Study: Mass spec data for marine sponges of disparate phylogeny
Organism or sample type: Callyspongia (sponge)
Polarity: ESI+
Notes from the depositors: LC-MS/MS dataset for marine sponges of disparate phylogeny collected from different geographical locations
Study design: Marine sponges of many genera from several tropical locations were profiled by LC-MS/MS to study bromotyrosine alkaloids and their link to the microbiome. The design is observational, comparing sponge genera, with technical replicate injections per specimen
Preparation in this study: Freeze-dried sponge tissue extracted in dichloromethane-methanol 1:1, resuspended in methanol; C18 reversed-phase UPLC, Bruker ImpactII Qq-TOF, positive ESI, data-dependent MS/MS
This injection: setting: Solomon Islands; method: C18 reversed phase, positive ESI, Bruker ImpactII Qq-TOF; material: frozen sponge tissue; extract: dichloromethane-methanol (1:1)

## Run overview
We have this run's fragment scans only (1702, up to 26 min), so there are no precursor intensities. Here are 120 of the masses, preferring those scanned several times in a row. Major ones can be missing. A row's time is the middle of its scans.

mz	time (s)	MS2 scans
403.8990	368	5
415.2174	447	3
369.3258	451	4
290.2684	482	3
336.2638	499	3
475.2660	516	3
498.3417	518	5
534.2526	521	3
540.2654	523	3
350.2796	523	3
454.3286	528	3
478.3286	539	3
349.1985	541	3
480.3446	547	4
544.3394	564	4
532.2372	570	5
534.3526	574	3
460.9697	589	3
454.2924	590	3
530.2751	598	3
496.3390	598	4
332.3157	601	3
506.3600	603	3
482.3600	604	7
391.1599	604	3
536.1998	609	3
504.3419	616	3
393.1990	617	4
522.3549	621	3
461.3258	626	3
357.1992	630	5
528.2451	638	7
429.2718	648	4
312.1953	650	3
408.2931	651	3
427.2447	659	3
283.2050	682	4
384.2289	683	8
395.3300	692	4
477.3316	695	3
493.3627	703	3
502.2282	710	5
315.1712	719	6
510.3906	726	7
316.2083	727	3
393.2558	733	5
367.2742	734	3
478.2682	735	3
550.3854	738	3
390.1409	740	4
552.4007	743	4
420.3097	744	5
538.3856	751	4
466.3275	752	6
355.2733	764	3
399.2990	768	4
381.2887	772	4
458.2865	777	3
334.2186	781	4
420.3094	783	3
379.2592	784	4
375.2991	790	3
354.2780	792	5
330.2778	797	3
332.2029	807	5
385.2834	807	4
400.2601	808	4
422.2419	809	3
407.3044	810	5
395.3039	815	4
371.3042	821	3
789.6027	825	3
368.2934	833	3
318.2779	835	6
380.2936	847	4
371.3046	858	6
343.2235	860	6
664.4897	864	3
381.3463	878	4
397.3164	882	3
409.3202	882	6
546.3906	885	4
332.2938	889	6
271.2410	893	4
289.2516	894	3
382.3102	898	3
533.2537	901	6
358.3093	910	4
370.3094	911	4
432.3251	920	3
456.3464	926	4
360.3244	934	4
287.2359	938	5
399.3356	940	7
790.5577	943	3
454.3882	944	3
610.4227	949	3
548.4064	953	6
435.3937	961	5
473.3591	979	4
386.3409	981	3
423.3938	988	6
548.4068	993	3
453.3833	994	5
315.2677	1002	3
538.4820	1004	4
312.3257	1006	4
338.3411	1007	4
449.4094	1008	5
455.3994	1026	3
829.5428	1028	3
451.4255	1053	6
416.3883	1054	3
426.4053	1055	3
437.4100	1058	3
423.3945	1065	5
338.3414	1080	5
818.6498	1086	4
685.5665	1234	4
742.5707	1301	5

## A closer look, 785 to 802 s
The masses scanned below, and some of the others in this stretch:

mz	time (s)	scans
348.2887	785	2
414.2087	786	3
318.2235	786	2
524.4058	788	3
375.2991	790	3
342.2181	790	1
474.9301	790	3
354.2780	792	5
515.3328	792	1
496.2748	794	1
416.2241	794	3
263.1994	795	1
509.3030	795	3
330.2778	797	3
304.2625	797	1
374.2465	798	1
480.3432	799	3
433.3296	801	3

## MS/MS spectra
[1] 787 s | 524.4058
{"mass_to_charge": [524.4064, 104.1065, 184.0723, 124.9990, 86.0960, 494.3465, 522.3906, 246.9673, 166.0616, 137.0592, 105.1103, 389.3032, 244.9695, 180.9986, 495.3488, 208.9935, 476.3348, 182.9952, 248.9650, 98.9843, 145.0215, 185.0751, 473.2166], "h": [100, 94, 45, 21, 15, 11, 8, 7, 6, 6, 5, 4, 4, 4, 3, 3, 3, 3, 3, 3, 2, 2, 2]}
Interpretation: C27H59NO6P+; most likely C27H58NO6P as [M+H]+. No structure assigned. (p = 0.89). Class: Glycerophospholipids.
Annotated peaks: m/z 524.4064 C27H59NO6P+ precursor; m/z 184.0723 C5H15NO4P+; m/z 166.0616 C5H13NO3P+; m/z 137.0592 C8H9O2+; m/z 124.9990 C2H6O4P+; m/z 104.1065 C5H14NO+; m/z 86.0960 C5H12N+

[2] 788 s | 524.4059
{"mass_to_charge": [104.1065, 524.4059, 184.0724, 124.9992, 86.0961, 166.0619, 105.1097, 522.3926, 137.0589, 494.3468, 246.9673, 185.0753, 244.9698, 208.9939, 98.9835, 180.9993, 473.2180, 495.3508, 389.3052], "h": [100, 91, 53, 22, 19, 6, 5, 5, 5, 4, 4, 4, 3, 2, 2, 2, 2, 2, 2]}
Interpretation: C27H59NO6P+; most likely C27H58NO6P as [M+H]+. No structure assigned. (p = 0.90). Class: Glycerophospholipids.
Annotated peaks: m/z 524.4059 C27H59NO6P+ precursor; m/z 184.0724 C5H15NO4P+; m/z 166.0619 C5H13NO3P+; m/z 137.0589 C8H9O2+; m/z 124.9992 C2H6O4P+; m/z 104.1065 C5H14NO+; m/z 86.0961 C5H12N+

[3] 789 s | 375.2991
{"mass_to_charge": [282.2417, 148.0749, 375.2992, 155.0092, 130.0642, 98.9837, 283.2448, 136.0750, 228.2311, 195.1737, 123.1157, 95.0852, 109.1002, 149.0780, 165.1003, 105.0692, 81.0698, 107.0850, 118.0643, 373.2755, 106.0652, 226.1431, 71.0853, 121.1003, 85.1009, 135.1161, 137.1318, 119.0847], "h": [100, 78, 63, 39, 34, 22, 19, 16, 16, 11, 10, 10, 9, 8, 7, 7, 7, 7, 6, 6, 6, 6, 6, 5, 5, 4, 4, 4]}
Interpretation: C23H39N2O2+; most likely C23H38N2O2 as [M+H]+. No structure assigned. (p = 0.94).
Structure candidates for C23H38N2O2 [M+H]+, most likely first: 0.11 CCCCCCCCCCCCCC(=O)NCCC(=O)c1ccccc1N (in silico); 0.89 none of these
Annotated peaks: m/z 375.2992 C23H39N2O2+ precursor; m/z 282.2417 C17H32NO2+ (C6H7N lost); m/z 228.2311 C14H30NO+; m/z 195.1737 C13H23O+; m/z 148.0749 C9H10NO+; m/z 137.1318 C10H17+; m/z 136.0750 C8H10NO+; m/z 135.1161 C10H15+; m/z 130.0642 C9H8N+; m/z 123.1157 C9H15+; m/z 121.1003 C9H13+; m/z 119.0847 C9H11+; m/z 118.0643 C8H8N+; m/z 109.1002 C8H13+; m/z 107.0850 C8H11+; m/z 106.0652 C7H8N+; m/z 105.0692 C8H9+; m/z 95.0852 C7H11+; m/z 85.1009 C6H13+; m/z 81.0698 C6H9+; m/z 71.0853 C5H11+

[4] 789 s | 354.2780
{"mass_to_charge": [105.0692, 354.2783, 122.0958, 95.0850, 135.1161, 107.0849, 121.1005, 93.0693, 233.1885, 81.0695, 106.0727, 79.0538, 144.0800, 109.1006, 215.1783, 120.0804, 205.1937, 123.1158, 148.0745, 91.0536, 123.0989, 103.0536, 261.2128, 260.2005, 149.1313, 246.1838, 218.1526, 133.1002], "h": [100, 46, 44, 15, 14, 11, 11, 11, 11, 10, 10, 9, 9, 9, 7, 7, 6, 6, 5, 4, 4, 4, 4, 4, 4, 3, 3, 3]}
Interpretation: Level 3: related to FA 18:3 amide of phenethylamine, with -C2H4 (-28.0313 Da). That gives C24H35NO ([M+H]+). Likely change: C2H4 fewer (chain two carbons shorter). The link is tentative.
Annotated peaks: m/z 354.2783 C24H36NO+ precursor; m/z 260.2005 C17H26NO+ (C7H10 lost); m/z 246.1838 C16H24NO+; m/z 233.1885 C16H25O+; m/z 218.1526 C14H20NO+; m/z 215.1783 C16H23+; m/z 149.1313 C11H17+; m/z 148.0745 C9H10NO+; m/z 135.1161 C10H15+; m/z 133.1002 C10H13+; m/z 123.1158 C9H15+; m/z 122.0958 C8H12N+; m/z 121.1005 C9H13+; m/z 120.0804 C8H10N+; m/z 109.1006 C8H13+; m/z 107.0849 C8H11+; m/z 105.0692 C8H9+; m/z 103.0536 C8H7+; m/z 95.0850 C7H11+; m/z 93.0693 C7H9+; m/z 91.0536 C7H7+; m/z 81.0695 C6H9+; m/z 79.0538 C6H7+

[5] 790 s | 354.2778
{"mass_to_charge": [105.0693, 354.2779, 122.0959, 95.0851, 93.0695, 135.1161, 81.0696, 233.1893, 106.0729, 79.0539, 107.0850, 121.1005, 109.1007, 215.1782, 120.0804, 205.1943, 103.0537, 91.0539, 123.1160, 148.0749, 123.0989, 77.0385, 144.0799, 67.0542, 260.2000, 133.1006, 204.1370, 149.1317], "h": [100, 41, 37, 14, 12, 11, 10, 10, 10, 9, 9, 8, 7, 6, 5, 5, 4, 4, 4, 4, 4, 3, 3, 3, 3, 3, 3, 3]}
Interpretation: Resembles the [M+H]+ spectrum of FA 16:3 amide of tyramine (m/z 370.2741); the precursor differs by -O. So [M+H]+ of C24H35NO. Probably one oxygen fewer (a deoxy form); the site is not known. The link is tentative.
Annotated peaks: m/z 354.2779 C24H36NO+ precursor; m/z 233.1893 C16H25O+; m/z 215.1782 C16H23+; m/z 204.1370 C13H18NO+; m/z 149.1317 C11H17+; m/z 148.0749 C9H10NO+; m/z 135.1161 C10H15+; m/z 133.1006 C10H13+; m/z 123.1160 C9H15+; m/z 122.0959 C8H12N+; m/z 121.1005 C9H13+; m/z 120.0804 C8H10N+; m/z 109.1007 C8H13+; m/z 107.0850 C8H11+; m/z 105.0693 C8H9+; m/z 103.0537 C8H7+; m/z 95.0851 C7H11+; m/z 93.0695 C7H9+; m/z 91.0539 C7H7+; m/z 81.0696 C6H9+; m/z 79.0539 C6H7+

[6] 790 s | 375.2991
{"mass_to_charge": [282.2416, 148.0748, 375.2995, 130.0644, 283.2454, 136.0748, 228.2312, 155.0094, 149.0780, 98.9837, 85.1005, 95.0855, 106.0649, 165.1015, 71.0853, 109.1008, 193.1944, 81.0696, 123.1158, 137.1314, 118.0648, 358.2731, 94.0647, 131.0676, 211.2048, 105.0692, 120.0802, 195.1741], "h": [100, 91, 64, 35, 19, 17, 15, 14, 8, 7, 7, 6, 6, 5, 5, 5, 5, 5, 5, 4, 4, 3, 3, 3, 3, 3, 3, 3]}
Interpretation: C23H39N2O2+; most likely C23H38N2O2 as [M+H]+. No structure assigned. (p = 0.94).
Structure candidates for C23H38N2O2 [M+H]+, most likely first: 0.11 CCCCCCCCCCCCCC(=O)NCCC(=O)c1ccccc1N (in silico); 0.89 none of these
Annotated peaks: m/z 375.2995 C23H39N2O2+ precursor; m/z 282.2416 C17H32NO2+ (C6H7N lost); m/z 228.2312 C14H30NO+; m/z 193.1944 C14H25+; m/z 165.1015 C9H13N2O+; m/z 148.0748 C9H10NO+; m/z 136.0748 C8H10NO+; m/z 130.0644 C9H8N+; m/z 123.1158 C9H15+; m/z 109.1008 C8H13+; m/z 106.0649 C7H8N+; m/z 95.0855 C7H11+; m/z 85.1005 C6H13+; m/z 81.0696 C6H9+; m/z 71.0853 C5H11+

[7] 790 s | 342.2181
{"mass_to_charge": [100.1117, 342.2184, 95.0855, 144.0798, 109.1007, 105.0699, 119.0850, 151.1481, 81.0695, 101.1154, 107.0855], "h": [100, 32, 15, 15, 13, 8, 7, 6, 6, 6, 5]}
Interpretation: Ranked ion formulas (unconfirmed): C20H28N3O2+ 0.13; C18H33NO3P+ 0.09. Fragments with one fitting formula: 151.1481 C11H19+, 144.0798 C10H10N+, 119.0850 C9H11+, 109.1007 C8H13+, 105.0699 C8H9+, 100.1117 C6H14N+, 95.0855 C7H11+, 81.0695 C6H9+.

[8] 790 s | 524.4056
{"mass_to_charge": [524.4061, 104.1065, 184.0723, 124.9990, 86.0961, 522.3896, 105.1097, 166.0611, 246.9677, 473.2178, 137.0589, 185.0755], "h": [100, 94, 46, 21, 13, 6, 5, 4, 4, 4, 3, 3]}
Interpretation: C27H59NO6P+; most likely C27H58NO6P as [M+H]+. No structure assigned. (p = 0.91). Class: Glycerophospholipids.
Annotated peaks: m/z 524.4061 C27H59NO6P+ precursor; m/z 184.0723 C5H15NO4P+; m/z 124.9990 C2H6O4P+; m/z 104.1065 C5H14NO+; m/z 86.0961 C5H12N+

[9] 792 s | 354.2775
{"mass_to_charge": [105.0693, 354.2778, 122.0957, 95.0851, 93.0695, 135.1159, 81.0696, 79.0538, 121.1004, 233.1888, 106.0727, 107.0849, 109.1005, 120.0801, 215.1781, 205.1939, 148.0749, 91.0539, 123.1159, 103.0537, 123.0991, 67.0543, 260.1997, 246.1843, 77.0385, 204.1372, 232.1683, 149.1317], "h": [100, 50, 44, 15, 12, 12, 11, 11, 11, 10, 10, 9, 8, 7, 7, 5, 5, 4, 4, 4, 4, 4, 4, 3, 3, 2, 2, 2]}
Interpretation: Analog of FA 18:3 amide of phenethylamine; mass difference -28.0313, -C2H4. So [M+H]+ of C24H35NO. Most simply C2H4 fewer (chain two carbons shorter), position undetermined.
Annotated peaks: m/z 354.2778 C24H36NO+ precursor; m/z 260.1997 C17H26NO+ (C7H10 lost); m/z 246.1843 C16H24NO+; m/z 233.1888 C16H25O+; m/z 232.1683 C15H22NO+; m/z 215.1781 C16H23+; m/z 204.1372 C13H18NO+; m/z 149.1317 C11H17+; m/z 148.0749 C9H10NO+; m/z 135.1159 C10H15+; m/z 123.1159 C9H15+; m/z 122.0957 C8H12N+; m/z 121.1004 C9H13+; m/z 120.0801 C8H10N+; m/z 109.1005 C8H13+; m/z 107.0849 C8H11+; m/z 105.0693 C8H9+; m/z 103.0537 C8H7+; m/z 95.0851 C7H11+; m/z 93.0695 C7H9+; m/z 91.0539 C7H7+; m/z 81.0696 C6H9+; m/z 79.0538 C6H7+; m/z 77.0385 C6H5+; m/z 67.0543 C5H7+

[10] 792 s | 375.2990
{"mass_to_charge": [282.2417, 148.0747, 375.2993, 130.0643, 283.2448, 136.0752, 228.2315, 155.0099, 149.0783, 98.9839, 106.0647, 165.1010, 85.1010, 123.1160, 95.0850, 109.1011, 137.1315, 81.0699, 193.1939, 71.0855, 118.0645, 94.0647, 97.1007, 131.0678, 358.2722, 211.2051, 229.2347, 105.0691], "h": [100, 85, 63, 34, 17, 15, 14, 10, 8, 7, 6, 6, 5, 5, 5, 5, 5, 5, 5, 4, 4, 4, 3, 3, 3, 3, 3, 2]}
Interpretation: C23H39N2O2+; most likely C23H38N2O2 as [M+H]+. No structure assigned. (p = 0.94).
Structure candidates for C23H38N2O2 [M+H]+, most likely first: 0.11 CCCCCCCCCCCCCC(=O)NCCC(=O)c1ccccc1N (in silico); 0.89 none of these
Annotated peaks: m/z 375.2993 C23H39N2O2+ precursor; m/z 282.2417 C17H32NO2+ (C6H7N lost); m/z 228.2315 C14H30NO+; m/z 193.1939 C14H25+; m/z 165.1010 C9H13N2O+; m/z 148.0747 C9H10NO+; m/z 137.1315 C10H17+; m/z 136.0752 C8H10NO+; m/z 130.0643 C9H8N+; m/z 123.1160 C9H15+; m/z 109.1011 C8H13+; m/z 106.0647 C7H8N+; m/z 95.0850 C7H11+; m/z 85.1010 C6H13+; m/z 81.0699 C6H9+; m/z 71.0855 C5H11+

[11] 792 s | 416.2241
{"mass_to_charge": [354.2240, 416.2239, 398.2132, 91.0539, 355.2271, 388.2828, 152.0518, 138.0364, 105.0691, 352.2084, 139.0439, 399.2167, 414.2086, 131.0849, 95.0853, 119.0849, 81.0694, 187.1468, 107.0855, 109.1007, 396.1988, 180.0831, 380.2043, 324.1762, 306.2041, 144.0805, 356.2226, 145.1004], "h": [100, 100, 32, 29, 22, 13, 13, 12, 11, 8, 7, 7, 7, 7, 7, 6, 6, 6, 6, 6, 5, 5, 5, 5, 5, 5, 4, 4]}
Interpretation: C24H34NO3S+; most likely C24H33NO3S as [M+H]+. No structure assigned. (p = 0.92).
Annotated peaks: m/z 416.2239 C24H34NO3S+ precursor; m/z 398.2132 C24H32NO2S+ (H2O lost); m/z 380.2043 C24H30NOS+ (2 H2O lost); m/z 354.2240 C23H32NS+ (CH2O3 lost); m/z 352.2084 C23H30NS+ (CH2O2 + H2O lost); m/z 324.1762 C21H26NS+ (C3H8O3 lost); m/z 306.2041 C18H28NO3+; m/z 187.1468 C14H19+; m/z 180.0831 C10H14NS+; m/z 152.0518 C8H10NS+; m/z 145.1004 C11H13+; m/z 144.0805 C10H10N+; m/z 138.0364 C7H8NS+; m/z 131.0849 C10H11+; m/z 119.0849 C9H11+; m/z 109.1007 C8H13+; m/z 107.0855 C8H11+; m/z 105.0691 C8H9+; m/z 95.0853 C7H11+; m/z 91.0539 C7H7+; m/z 81.0694 C6H9+

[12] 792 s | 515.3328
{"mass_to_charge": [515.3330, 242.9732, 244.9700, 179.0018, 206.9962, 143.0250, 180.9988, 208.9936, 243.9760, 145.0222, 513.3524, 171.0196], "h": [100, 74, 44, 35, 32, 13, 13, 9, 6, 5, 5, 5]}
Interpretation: Best ion formula, uncertain: C31H47O6+. This scan alone may not settle the call. Much of the strong signal is not assigned to this ion.

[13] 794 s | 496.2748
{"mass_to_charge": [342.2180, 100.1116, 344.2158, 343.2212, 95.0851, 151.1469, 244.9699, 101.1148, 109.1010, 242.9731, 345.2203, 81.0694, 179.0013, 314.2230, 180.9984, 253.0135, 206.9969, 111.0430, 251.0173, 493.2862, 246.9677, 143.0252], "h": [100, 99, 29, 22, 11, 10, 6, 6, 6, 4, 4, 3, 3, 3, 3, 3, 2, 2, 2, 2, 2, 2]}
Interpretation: Fragments with one fitting formula: 109.1010 C8H13+, 100.1116 C6H14N+, 95.0851 C7H11+.

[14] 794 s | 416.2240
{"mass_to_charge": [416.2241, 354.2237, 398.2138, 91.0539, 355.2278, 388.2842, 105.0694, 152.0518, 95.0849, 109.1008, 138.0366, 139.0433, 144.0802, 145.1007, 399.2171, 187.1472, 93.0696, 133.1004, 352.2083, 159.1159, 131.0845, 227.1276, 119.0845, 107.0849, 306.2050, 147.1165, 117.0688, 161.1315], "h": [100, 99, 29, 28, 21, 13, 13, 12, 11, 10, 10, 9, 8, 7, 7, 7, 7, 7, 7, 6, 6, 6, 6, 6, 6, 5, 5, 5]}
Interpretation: C24H34NO3S+; most likely C24H33NO3S as [M+H]+. No structure assigned. (p = 0.91).
Annotated peaks: m/z 416.2241 C24H34NO3S+ precursor; m/z 398.2138 C24H32NO2S+ (H2O lost); m/z 354.2237 C23H32NS+ (CH2O3 lost); m/z 352.2083 C23H30NS+ (CH2O2 + H2O lost); m/z 306.2050 C18H28NO3+; m/z 187.1472 C14H19+; m/z 161.1315 C12H17+; m/z 159.1159 C12H15+; m/z 152.0518 C8H10NS+; m/z 147.1165 C11H15+; m/z 145.1007 C11H13+; m/z 144.0802 C10H10N+; m/z 138.0366 C7H8NS+; m/z 133.1004 C10H13+; m/z 131.0845 C10H11+; m/z 119.0845 C9H11+; m/z 117.0688 C9H9+; m/z 109.1008 C8H13+; m/z 107.0849 C8H11+; m/z 105.0694 C8H9+; m/z 95.0849 C7H11+; m/z 93.0696 C7H9+; m/z 91.0539 C7H7+

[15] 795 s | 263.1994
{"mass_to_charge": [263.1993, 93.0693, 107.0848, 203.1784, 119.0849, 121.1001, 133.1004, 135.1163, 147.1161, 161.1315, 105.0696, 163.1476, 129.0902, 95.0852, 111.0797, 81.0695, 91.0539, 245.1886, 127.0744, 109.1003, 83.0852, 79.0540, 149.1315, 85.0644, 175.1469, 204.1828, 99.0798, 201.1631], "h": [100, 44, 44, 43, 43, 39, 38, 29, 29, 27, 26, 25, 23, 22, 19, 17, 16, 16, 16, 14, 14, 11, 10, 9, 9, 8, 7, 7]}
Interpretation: Composition C17H27O2+; not identified further. (p = 1.00).
Annotated peaks: m/z 263.1993 C17H27O2+ precursor; m/z 245.1886 C17H25O+ (H2O lost); m/z 203.1784 C15H23+ (C2H4O2 lost); m/z 201.1631 C15H21+ (C2H6O2 lost); m/z 175.1469 C13H19+ (C4H8O2 lost); m/z 163.1476 C12H19+; m/z 161.1315 C12H17+; m/z 149.1315 C11H17+; m/z 147.1161 C11H15+; m/z 135.1163 C10H15+; m/z 133.1004 C10H13+; m/z 129.0902 C7H13O2+; m/z 127.0744 C7H11O2+; m/z 121.1001 C9H13+; m/z 119.0849 C9H11+; m/z 111.0797 C7H11O+; m/z 109.1003 C8H13+; m/z 107.0848 C8H11+; m/z 105.0696 C8H9+; m/z 99.0798 C6H11O+; m/z 95.0852 C7H11+; m/z 93.0693 C7H9+; m/z 91.0539 C7H7+; m/z 85.0644 C5H9O+; m/z 83.0852 C6H11+; m/z 81.0695 C6H9+; m/z 79.0540 C6H7+

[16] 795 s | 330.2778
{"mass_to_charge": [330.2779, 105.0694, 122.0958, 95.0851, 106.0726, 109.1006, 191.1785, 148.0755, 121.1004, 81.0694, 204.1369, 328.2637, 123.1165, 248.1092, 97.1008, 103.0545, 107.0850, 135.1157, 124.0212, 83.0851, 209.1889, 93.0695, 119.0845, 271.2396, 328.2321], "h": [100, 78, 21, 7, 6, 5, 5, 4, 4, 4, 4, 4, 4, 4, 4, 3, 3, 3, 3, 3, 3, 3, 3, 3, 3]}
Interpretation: Composition C22H36NO+; not identified further. (p = 1.00).
Annotated peaks: m/z 330.2779 C22H36NO+ precursor; m/z 204.1369 C13H18NO+; m/z 191.1785 C14H23+; m/z 148.0755 C9H10NO+; m/z 135.1157 C10H15+; m/z 123.1165 C9H15+; m/z 122.0958 C8H12N+; m/z 121.1004 C9H13+; m/z 109.1006 C8H13+; m/z 107.0850 C8H11+; m/z 105.0694 C8H9+; m/z 103.0545 C8H7+; m/z 97.1008 C7H13+; m/z 95.0851 C7H11+; m/z 81.0694 C6H9+

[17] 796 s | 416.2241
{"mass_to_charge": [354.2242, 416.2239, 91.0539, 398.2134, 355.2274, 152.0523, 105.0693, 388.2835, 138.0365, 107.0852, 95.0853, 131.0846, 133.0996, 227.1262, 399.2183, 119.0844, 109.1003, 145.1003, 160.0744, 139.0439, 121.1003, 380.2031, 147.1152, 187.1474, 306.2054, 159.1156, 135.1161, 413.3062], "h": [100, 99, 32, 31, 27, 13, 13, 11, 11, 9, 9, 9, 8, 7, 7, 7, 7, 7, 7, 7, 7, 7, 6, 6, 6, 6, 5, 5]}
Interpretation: C24H34NO3S+; most likely C24H33NO3S as [M+H]+. No structure assigned. (p = 0.91).
Annotated peaks: m/z 416.2239 C24H34NO3S+ precursor; m/z 398.2134 C24H32NO2S+ (H2O lost); m/z 380.2031 C24H30NOS+ (2 H2O lost); m/z 354.2242 C23H32NS+ (CH2O3 lost); m/z 306.2054 C18H28NO3+; m/z 187.1474 C14H19+; m/z 160.0744 C10H10NO+; m/z 159.1156 C12H15+; m/z 152.0523 C8H10NS+; m/z 145.1003 C11H13+; m/z 138.0365 C7H8NS+; m/z 135.1161 C10H15+; m/z 131.0846 C10H11+; m/z 121.1003 C9H13+; m/z 119.0844 C9H11+; m/z 109.1003 C8H13+; m/z 107.0852 C8H11+; m/z 105.0693 C8H9+; m/z 95.0853 C7H11+; m/z 91.0539 C7H7+

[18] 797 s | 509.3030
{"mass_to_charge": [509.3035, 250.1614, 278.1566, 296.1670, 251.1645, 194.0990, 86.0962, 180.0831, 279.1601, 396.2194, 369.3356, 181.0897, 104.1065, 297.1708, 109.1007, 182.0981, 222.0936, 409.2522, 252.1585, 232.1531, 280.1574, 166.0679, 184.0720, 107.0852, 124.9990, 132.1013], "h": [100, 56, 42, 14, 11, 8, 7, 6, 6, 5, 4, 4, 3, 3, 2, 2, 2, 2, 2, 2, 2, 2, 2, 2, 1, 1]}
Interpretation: Ranked ion formulas (unconfirmed): C27H45N2O5S+ 0.35. Fragments with one fitting formula: 86.0962 C5H12N+.

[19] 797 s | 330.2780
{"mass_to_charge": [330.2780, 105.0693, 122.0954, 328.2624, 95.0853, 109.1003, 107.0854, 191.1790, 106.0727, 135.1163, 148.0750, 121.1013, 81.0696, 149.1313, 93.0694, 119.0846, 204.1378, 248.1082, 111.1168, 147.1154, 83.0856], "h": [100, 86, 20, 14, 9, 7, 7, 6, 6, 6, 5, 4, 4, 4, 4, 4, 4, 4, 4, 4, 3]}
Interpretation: Composition C22H36NO+; not identified further. (p = 1.00).
Annotated peaks: m/z 330.2780 C22H36NO+ precursor; m/z 204.1378 C13H18NO+; m/z 191.1790 C14H23+; m/z 149.1313 C11H17+; m/z 148.0750 C9H10NO+; m/z 135.1163 C10H15+; m/z 122.0954 C8H12N+; m/z 121.1013 C9H13+; m/z 119.0846 C9H11+; m/z 111.1168 C8H15+; m/z 109.1003 C8H13+; m/z 107.0854 C8H11+; m/z 105.0693 C8H9+; m/z 95.0853 C7H11+; m/z 93.0694 C7H9+; m/z 81.0696 C6H9+

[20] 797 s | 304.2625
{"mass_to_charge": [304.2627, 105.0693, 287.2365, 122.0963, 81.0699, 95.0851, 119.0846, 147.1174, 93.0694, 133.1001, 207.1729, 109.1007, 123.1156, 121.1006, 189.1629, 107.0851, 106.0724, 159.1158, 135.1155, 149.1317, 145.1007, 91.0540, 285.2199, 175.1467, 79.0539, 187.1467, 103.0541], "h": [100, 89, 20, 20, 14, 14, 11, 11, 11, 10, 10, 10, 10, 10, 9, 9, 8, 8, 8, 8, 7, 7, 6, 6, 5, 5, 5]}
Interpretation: C20H34NO+; most likely C20H33NO as [M+H]+. No structure assigned. (p = 0.82).
Structure candidates for C20H33NO [M+H]+, most likely first: 0.26 Phenylethylamide 303.3, CCCCCCCCCCCC(=O)NCCc1ccccc1; 0.74 none of these
Annotated peaks: m/z 304.2627 C20H34NO+ precursor; m/z 287.2365 C20H31O+ (NH3 lost); m/z 207.1729 C14H23O+ (C6H11N lost); m/z 189.1629 C14H21+; m/z 187.1467 C14H19+; m/z 159.1158 C12H15+; m/z 149.1317 C11H17+; m/z 147.1174 C11H15+; m/z 145.1007 C11H13+; m/z 133.1001 C10H13+; m/z 123.1156 C9H15+; m/z 122.0963 C8H12N+; m/z 121.1006 C9H13+; m/z 119.0846 C9H11+; m/z 109.1007 C8H13+; m/z 107.0851 C8H11+; m/z 105.0693 C8H9+; m/z 103.0541 C8H7+; m/z 95.0851 C7H11+; m/z 93.0694 C7H9+; m/z 91.0540 C7H7+; m/z 81.0699 C6H9+; m/z 79.0539 C6H7+

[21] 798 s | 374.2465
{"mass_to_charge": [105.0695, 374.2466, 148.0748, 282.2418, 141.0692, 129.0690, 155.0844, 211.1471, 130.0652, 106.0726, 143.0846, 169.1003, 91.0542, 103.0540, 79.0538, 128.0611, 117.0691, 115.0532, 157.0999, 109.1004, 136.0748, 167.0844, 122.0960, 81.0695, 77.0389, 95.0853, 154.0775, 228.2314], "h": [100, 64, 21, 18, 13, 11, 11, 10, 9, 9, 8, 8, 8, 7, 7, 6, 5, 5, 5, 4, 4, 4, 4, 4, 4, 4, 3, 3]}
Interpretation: C26H32NO+; most likely C26H31NO as [M+H]+. No structure assigned. (p = 0.77).
Annotated peaks: m/z 374.2466 C26H32NO+ precursor; m/z 211.1471 C16H19+; m/z 169.1003 C13H13+; m/z 167.0844 C13H11+; m/z 157.0999 C12H13+; m/z 155.0844 C12H11+; m/z 148.0748 C9H10NO+; m/z 143.0846 C11H11+; m/z 141.0692 C11H9+; m/z 136.0748 C8H10NO+; m/z 130.0652 C9H8N+; m/z 129.0690 C10H9+; m/z 122.0960 C8H12N+; m/z 117.0691 C9H9+; m/z 115.0532 C9H7+; m/z 109.1004 C8H13+; m/z 105.0695 C8H9+; m/z 103.0540 C8H7+; m/z 91.0542 C7H7+; m/z 79.0538 C6H7+

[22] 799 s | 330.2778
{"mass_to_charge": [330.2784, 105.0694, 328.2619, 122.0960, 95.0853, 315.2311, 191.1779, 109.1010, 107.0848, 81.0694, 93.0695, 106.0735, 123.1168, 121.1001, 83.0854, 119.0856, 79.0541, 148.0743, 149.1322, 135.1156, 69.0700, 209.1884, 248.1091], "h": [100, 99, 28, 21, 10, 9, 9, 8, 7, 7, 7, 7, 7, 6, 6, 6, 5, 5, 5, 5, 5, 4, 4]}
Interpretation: Composition C22H36NO+; not identified further. (p = 0.98).
Annotated peaks: m/z 330.2784 C22H36NO+ precursor; m/z 209.1884 C14H25O+; m/z 149.1322 C11H17+; m/z 135.1156 C10H15+; m/z 123.1168 C9H15+; m/z 122.0960 C8H12N+; m/z 121.1001 C9H13+; m/z 119.0856 C9H11+; m/z 109.1010 C8H13+; m/z 107.0848 C8H11+; m/z 105.0694 C8H9+; m/z 95.0853 C7H11+; m/z 93.0695 C7H9+; m/z 83.0854 C6H11+; m/z 81.0694 C6H9+; m/z 79.0541 C6H7+; m/z 69.0700 C5H9+

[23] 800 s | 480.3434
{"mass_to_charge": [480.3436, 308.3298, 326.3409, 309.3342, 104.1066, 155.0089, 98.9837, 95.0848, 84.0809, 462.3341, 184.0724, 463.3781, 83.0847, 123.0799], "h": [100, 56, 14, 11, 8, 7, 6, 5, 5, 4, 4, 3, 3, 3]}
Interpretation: Probably LPE O-19:1, C24H50NO6P, as [M+H]+. (p = 0.84).
Annotated peaks: m/z 480.3436 C24H51NO6P+ precursor; m/z 462.3341 C24H49NO5P+ (H2O lost); m/z 326.3409 C21H44NO+; m/z 308.3298 C21H42N+; m/z 184.0724 C5H15NO4P+; m/z 123.0799 C8H11O+; m/z 104.1066 C5H14NO+; m/z 98.9837 H4O4P+; m/z 95.0848 C7H11+; m/z 84.0809 C5H10N+; m/z 83.0847 C6H11+

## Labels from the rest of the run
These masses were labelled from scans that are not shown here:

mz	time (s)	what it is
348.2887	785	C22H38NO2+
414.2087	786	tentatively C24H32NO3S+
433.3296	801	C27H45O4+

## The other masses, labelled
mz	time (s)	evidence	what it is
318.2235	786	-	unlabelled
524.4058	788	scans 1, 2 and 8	probably C27H58NO6P [M+H]+
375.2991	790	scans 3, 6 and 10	probably C23H38N2O2 [M+H]+
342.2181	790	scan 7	unlabelled
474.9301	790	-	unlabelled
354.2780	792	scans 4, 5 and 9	probably C24H35NO [M+H]+
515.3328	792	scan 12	tentatively C31H47O6+ (the spectrum may be mixed)
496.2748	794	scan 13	unlabelled
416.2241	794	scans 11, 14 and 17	probably C24H33NO3S [M+H]+
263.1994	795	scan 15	C17H27O2+
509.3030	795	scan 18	unlabelled
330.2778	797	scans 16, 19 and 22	C22H36NO+
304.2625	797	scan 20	probably C20H33NO [M+H]+
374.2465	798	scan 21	probably C26H31NO [M+H]+
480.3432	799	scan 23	likely LPE O-19:1, C24H50NO6P [M+H]+